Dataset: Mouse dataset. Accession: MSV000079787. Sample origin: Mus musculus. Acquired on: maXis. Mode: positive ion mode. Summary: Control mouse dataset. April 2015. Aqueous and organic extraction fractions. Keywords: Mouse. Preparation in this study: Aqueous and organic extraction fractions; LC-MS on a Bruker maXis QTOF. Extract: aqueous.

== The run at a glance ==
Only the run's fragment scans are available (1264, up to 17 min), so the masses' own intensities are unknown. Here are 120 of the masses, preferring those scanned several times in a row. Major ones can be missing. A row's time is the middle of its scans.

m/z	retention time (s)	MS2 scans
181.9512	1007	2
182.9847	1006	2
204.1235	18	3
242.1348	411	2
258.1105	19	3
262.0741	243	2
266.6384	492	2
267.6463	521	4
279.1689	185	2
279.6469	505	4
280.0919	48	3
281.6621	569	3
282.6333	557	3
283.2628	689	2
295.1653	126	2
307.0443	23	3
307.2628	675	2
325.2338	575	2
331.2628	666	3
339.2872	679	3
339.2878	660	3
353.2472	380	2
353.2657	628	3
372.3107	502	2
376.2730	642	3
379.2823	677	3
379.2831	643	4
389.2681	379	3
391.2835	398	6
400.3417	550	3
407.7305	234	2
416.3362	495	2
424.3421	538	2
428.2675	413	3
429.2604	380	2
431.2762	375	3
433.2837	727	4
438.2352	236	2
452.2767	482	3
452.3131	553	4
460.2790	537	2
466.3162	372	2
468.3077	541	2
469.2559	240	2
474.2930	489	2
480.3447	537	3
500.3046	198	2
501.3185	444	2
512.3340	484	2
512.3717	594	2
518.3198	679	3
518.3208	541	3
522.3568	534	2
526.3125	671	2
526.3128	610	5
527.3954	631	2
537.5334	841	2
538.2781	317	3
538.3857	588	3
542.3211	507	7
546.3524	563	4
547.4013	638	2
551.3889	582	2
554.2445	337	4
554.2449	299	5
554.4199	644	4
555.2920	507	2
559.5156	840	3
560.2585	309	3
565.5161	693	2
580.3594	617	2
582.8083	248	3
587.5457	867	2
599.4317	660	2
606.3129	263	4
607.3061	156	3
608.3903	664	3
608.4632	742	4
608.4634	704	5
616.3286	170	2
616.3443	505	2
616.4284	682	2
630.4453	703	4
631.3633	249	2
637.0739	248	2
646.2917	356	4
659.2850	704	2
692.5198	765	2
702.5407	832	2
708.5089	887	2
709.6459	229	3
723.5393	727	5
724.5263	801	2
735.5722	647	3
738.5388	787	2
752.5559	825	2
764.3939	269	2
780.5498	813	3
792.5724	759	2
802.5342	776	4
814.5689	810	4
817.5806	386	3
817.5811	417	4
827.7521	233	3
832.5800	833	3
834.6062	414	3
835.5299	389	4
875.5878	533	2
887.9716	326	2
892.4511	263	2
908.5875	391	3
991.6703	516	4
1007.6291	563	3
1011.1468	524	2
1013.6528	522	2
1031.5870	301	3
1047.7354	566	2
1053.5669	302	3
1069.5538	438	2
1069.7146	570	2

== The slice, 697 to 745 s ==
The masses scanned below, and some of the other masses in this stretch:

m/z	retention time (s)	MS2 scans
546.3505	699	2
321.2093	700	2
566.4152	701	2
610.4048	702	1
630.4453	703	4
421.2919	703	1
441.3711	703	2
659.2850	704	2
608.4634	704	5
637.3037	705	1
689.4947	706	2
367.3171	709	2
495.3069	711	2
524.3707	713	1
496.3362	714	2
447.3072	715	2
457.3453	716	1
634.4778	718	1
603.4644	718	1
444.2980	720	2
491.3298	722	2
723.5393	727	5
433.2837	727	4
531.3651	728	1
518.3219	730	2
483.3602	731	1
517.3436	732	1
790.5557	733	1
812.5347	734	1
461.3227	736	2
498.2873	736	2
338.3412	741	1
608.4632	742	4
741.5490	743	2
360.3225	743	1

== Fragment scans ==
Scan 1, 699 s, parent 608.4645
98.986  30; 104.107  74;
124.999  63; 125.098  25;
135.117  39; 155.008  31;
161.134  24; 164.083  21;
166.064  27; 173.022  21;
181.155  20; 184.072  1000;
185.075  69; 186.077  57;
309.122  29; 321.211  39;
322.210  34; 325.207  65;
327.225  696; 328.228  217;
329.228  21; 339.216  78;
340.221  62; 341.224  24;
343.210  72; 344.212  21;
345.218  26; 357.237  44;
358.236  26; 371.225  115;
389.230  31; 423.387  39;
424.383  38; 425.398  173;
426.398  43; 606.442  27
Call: Level 3: LPC 24:0 | C32H66NO7P | [M+H]+.
Fragment ions:
  104.107: C5H14NO+
  124.999: C2H6O4P+
  184.072: C5H15NO4P+
  340.221: C15H35NO5P+
  357.237: C16H38O6P+
  425.398: C27H53O3+

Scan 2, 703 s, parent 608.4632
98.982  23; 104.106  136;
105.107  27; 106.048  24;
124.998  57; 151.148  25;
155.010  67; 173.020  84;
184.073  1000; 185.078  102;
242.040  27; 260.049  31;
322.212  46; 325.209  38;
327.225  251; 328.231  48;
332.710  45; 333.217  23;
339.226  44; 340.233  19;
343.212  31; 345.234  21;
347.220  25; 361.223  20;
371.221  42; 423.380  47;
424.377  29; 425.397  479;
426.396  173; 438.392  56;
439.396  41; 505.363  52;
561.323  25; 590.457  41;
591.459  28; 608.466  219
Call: [M+H]+ of LPC 24:0, C32H66NO7P (rule-based lipid annotation).
Fragment ions:
  104.106: C5H14NO+
  124.998: C2H6O4P+
  155.010: C3H8O5P+
  173.020: C3H10O6P+
  184.073: C5H15NO4P+
  339.226: C16H36O5P+
  423.380: C27H51O3+
  425.397: C27H53O3+
  438.392: C27H52NO3+
  505.363: C27H54O6P+
  590.457: C32H65NO6P+ loss of H2O
  608.466: precursor

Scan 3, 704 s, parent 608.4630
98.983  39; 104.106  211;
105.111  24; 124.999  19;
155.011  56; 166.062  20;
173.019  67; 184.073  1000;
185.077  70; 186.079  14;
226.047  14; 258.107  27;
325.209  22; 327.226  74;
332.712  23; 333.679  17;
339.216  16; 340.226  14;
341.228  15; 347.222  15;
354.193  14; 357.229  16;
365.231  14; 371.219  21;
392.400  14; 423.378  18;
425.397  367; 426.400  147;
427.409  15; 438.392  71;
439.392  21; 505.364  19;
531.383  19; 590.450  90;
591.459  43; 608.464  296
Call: [M+H]+ of LPC 24:0, C32H66NO7P (rule-based lipid annotation).
Fragment ions:
  104.106: C5H14NO+
  173.019: C3H10O6P+
  184.073: C5H15NO4P+
  327.226: C15H36O5P+
  425.397: C27H53O3+
  438.392: C27H52NO3+
  590.450: C32H65NO6P+ loss of H2O
  608.464: precursor

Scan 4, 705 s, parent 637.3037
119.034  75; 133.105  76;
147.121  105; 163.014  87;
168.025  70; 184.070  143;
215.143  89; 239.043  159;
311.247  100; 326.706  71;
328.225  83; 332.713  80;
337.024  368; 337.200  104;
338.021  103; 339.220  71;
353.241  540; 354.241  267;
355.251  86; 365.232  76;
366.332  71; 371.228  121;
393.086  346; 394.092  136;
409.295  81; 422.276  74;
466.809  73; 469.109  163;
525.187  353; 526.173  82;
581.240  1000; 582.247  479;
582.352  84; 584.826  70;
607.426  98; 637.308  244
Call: Best ion formula, uncertain: C23H46N6NaO13+. This scan alone may not settle the call. (p = 0.81).
Structure candidates for C23H46N6O13 [M+Na]+, most likely first:
  Neomycin, NCC1OC(OC2C(CO)OC(OC3C(O)C(N)CC(N)C3OC3OC(CN)C(O)C(O)C3N)C2O)C(N)C(O)C1O (0.28)
  none of these (0.72)
Fragment ions:
  215.143: C15H19O+
  339.220: C13H31N4O6+
  469.109: C11H22N6NaO13+
  581.240: C19H38N6NaO13+ loss of C4H8

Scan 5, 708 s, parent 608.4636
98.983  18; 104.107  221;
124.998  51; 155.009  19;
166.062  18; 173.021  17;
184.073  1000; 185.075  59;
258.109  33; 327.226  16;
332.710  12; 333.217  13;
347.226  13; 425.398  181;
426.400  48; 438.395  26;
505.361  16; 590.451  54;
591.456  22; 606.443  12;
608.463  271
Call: Fragments are those of a lysophosphatidylcholine. Mass fits LPC 24:0, C32H66NO7P, as [M+H]+.
Fragment ions:
  104.107: C5H14NO+
  124.998: C2H6O4P+
  184.073: C5H15NO4P+
  425.398: C27H53O3+
  590.451: C32H65NO6P+ loss of H2O
  608.463: precursor

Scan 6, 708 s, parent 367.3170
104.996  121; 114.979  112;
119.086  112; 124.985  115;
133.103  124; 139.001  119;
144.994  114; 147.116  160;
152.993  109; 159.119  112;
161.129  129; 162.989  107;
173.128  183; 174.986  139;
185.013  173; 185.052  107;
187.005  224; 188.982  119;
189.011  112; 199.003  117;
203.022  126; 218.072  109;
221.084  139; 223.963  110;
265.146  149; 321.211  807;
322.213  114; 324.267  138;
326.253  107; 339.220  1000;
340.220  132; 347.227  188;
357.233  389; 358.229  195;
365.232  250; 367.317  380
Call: Low-mass fragments fit 147.116 C11H15+, 119.086 C9H11+. No formula scored well. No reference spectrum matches.

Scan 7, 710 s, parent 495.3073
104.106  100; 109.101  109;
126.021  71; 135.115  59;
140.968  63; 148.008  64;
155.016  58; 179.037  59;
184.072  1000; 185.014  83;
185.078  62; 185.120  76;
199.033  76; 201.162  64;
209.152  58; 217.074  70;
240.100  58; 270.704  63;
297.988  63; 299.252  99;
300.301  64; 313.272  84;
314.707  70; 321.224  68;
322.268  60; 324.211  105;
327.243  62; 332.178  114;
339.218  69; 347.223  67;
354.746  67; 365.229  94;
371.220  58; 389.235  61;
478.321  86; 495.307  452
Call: Low-mass fragments fit 109.101 C8H13+, 104.106 C5H14NO+. No formula scored well. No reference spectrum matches.

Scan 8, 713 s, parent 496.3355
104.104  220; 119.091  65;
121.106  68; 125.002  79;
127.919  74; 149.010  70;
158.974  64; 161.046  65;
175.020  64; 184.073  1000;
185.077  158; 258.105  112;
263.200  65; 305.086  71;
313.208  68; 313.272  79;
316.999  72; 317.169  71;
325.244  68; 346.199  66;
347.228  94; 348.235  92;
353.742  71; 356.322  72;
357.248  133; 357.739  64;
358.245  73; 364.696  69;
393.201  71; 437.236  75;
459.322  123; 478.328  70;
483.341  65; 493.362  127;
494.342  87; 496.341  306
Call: Best ion formula, uncertain: C24H51NO7P+. (p = 0.58).
Fragment ions:
  184.073: C5H15NO4P+
  263.200: C17H27O2+
  313.272: C19H37O3+
  317.169: C12H30O7P+
  346.199: C13H33NO7P+
  478.328: C24H49NO6P+ loss of H2O
  496.341: precursor

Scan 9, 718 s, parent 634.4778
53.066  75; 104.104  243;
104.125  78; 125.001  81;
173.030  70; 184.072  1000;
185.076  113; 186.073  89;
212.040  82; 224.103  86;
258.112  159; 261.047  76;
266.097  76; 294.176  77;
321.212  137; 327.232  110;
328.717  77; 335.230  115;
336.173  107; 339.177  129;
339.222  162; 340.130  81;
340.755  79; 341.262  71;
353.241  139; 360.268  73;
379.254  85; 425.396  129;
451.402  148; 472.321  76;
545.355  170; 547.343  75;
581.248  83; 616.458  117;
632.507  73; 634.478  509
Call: Likely the lipid PC O-26:1 (C34H68NO7P, [M+H]+). (p = 0.76).
Fragment ions:
  125.001: C2H6O4P+
  184.072: C5H15NO4P+
  224.103: C8H19NO4P+
  327.232: C22H31O2+
  353.241: C17H38O5P+
  360.268: C19H39NO3P+
  425.396: C27H53O3+
  634.478: precursor

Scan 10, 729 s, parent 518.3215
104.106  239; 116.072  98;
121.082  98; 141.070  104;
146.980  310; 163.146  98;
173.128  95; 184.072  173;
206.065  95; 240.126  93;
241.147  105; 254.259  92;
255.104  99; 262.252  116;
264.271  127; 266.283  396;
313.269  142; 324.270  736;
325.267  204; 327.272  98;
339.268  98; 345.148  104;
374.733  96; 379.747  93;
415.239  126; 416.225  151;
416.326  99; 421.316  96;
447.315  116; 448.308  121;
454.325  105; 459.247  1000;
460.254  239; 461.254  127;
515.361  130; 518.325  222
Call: Best ion formula, uncertain: C24H50NNaO7P+. (p = 0.59).
Fragment ions:
  104.106: C5H14NO+
  141.070: C11H9+
  146.980: C2H5NaO4P+
  262.252: C18H32N+
  266.283: C18H36N+
  324.270: C23H34N+
  325.267: C18H38NaO3+
  454.325: C22H49NO6P+ loss of C2HNaO
  459.247: C21H41NaO7P+ loss of C3H9N
  518.325: precursor

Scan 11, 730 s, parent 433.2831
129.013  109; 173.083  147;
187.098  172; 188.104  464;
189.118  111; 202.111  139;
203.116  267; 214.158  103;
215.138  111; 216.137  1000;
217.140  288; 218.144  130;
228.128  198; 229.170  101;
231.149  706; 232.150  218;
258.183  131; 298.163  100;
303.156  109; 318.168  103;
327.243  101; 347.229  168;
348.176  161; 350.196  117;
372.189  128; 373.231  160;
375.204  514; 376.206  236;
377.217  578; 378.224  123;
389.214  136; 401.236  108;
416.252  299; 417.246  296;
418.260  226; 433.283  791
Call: Best ion formula, uncertain: C28H37N2O2+. This scan alone may not settle the call.

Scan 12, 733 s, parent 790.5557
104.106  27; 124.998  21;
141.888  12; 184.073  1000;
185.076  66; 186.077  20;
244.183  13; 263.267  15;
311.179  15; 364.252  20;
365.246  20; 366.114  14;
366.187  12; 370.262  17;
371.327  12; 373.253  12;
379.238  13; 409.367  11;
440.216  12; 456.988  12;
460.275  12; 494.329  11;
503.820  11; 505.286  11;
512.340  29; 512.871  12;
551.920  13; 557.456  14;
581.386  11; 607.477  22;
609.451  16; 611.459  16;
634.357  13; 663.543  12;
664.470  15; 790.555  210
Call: Likely formula C42H80NO10P ([M+H]+, ion C42H81NO10P+). (p = 0.89).
Fragment ions:
  184.073: C5H15NO4P+
  790.555: precursor

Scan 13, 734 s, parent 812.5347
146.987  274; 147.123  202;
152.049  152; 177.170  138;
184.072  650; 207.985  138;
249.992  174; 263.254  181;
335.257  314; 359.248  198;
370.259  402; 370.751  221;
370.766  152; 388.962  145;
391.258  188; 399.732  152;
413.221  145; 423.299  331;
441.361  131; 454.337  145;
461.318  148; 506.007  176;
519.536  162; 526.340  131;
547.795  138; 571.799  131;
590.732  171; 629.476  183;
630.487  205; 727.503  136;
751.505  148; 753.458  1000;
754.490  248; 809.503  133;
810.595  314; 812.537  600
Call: Appears at about the same time as scan 12, and the two masses fit one molecule, C42H80NO10P, as [M+H]+ there and [M+Na]+ here. Likely the lipid PC 34:2;O2 (C42H80NO10P, [M+Na]+). Another ion of the same compound would help confirm this. (p = 0.82).
Fragment ions:
  152.049: C11H6N+
  753.458: C39H71NaO10P+ loss of C3H9N
  754.490: C39H74NNaO9P+ loss of C3H6O
  812.537: precursor

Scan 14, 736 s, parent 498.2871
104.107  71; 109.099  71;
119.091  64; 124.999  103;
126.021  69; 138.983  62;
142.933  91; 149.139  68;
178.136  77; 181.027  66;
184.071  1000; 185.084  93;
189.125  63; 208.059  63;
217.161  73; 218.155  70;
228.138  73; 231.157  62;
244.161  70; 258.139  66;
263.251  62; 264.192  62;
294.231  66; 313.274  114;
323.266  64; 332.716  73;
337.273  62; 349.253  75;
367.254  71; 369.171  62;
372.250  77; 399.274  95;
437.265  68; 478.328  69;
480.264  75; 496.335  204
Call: Low-mass fragments fit 149.139 C5H17N4O+, 104.107 C5H14NO+. No formula scored well. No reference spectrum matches.

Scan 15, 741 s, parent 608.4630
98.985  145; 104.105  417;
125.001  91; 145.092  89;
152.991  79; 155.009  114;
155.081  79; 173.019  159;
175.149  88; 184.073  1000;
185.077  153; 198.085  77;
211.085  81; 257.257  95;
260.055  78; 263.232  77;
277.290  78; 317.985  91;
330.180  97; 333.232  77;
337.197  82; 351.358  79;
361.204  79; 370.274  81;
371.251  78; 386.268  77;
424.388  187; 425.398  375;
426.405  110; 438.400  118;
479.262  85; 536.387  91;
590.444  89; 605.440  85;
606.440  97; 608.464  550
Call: Likely the lipid LPC 24:0 (C32H66NO7P, [M+H]+). (p = 0.78).
Fragment ions:
  98.985: H4O4P+
  155.009: C3H8O5P+
  173.019: C3H10O6P+
  277.290: C20H37+
  330.180: C16H29NO4P+
  351.358: C24H47O+
  370.274: C17H41NO5P+
  371.251: C17H40O6P+
  386.268: C17H41NO6P+
  425.398: C27H53O3+
  426.405: C30H52N+
  608.464: precursor

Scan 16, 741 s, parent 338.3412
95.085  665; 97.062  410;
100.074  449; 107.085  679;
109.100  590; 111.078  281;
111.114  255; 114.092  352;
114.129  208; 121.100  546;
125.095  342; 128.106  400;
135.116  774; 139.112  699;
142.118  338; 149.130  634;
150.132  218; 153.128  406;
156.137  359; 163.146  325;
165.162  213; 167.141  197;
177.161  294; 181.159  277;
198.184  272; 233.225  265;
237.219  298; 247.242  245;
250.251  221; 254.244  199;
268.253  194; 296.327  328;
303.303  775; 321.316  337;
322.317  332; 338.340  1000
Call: [M+H]+ of C22H43NO. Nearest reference: FA 22:1 amide; the fit is partial.
Fragment ions:
  95.085: C7H11+
  100.074: C5H10NO+
  107.085: C8H11+
  109.100: C8H13+
  114.092: C6H12NO+
  121.100: C9H13+
  125.095: C8H13O+
  128.106: C7H14NO+
  135.116: C10H15+
  139.112: C9H15O+
  149.130: C11H17+
  153.128: C10H17O+
  156.137: C9H18NO+
  167.141: C11H19O+
  177.161: C13H21+
  181.159: C12H21O+
  198.184: C12H24NO+
  296.327: C20H42N+ loss of C2H2O
  303.303: C22H39+ loss of H2O + NH3
  321.316: C22H41O+ loss of NH3
  338.340: precursor

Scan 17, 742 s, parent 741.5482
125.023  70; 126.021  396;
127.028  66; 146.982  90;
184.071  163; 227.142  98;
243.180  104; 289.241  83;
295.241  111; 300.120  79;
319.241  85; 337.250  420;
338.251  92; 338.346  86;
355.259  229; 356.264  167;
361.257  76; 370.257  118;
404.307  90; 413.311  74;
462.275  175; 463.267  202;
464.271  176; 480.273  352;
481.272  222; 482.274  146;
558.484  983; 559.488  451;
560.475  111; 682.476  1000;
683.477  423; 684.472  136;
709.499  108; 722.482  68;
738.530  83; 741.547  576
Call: Best ion formula, uncertain: C39H79N2NaO7P+. (p = 0.56).
Fragment ions:
  146.982: C2H5NaO4P+
  227.142: C16H19O+
  682.476: C36H70NNaO7P+ loss of C3H9N
  741.547: precursor

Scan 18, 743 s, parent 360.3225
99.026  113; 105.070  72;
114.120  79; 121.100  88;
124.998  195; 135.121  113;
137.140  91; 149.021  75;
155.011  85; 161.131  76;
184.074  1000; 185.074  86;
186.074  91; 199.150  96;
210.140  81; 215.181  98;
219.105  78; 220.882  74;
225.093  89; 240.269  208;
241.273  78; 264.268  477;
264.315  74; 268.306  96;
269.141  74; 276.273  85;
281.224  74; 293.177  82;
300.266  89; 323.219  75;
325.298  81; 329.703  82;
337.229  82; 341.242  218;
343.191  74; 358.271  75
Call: Appears at about the same time as scan 16, and the two masses fit one molecule, C22H43NO, as [M+H]+ there and [M+Na]+ here. Without that clue: Low-mass fragments fit 105.070 C8H9+. Candidate ion formulas, none certain: C24H42NO+, score 0.21. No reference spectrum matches.

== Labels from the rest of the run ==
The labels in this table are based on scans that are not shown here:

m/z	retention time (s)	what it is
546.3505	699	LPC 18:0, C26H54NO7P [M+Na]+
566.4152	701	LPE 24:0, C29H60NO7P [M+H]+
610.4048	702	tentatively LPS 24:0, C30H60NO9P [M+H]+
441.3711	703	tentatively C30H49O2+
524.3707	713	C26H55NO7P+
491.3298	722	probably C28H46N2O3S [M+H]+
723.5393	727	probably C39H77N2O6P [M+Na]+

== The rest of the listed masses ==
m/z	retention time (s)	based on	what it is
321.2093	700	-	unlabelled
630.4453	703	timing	probably [M+Na]+ of the molecule that gives 608.4634 (LPC 24:0)
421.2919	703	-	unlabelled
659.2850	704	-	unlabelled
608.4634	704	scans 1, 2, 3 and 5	LPC 24:0, C32H66NO7P [M+H]+
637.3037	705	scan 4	tentatively C23H46N6NaO13+
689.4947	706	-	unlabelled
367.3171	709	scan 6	unlabelled
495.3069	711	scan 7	unlabelled
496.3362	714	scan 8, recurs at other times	tentatively C24H51NO7P+ (perhaps background, or a peak's tail)
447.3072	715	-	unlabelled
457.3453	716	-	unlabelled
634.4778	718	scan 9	likely PC O-26:1, C34H68NO7P [M+H]+
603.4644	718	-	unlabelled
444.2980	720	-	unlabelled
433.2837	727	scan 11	tentatively C28H37N2O2+
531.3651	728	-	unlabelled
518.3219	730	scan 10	tentatively C24H50NNaO7P+
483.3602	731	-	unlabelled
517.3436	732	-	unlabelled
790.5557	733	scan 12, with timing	probably [M+H]+ of the molecule that gives 812.5347 (likely PC 34:2;O2)
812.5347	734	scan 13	likely PC 34:2;O2, C42H80NO10P [M+Na]+
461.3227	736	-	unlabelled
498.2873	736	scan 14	unlabelled
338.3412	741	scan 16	tentatively FA 22:1 amide or an isomer, C22H43NO [M+H]+, usually a lab contaminant
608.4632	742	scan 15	likely LPC 24:0, C32H66NO7P [M+H]+
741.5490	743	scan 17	tentatively C39H79N2NaO7P+
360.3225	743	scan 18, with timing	probably [M+Na]+ of the molecule that gives 338.3412 (tentatively FA 22:1 amide or an isomer), usually a lab contaminant

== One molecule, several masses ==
- At 704 s, 2 masses probably come from one molecule, LPC 24:0 (C32H66NO7P): 608.4634 [M+H]+ and 630.4453 [M+Na]+.
- At 734 s, 2 masses probably come from one molecule, likely PC 34:2;O2 (C42H80NO10P): 812.5347 [M+Na]+ and 790.5557 [M+H]+.
- At 741 s, 2 masses probably come from one molecule, tentatively FA 22:1 amide or an isomer (C22H43NO), usually a lab contaminant: 338.3412 [M+H]+ and 360.3225 [M+Na]+.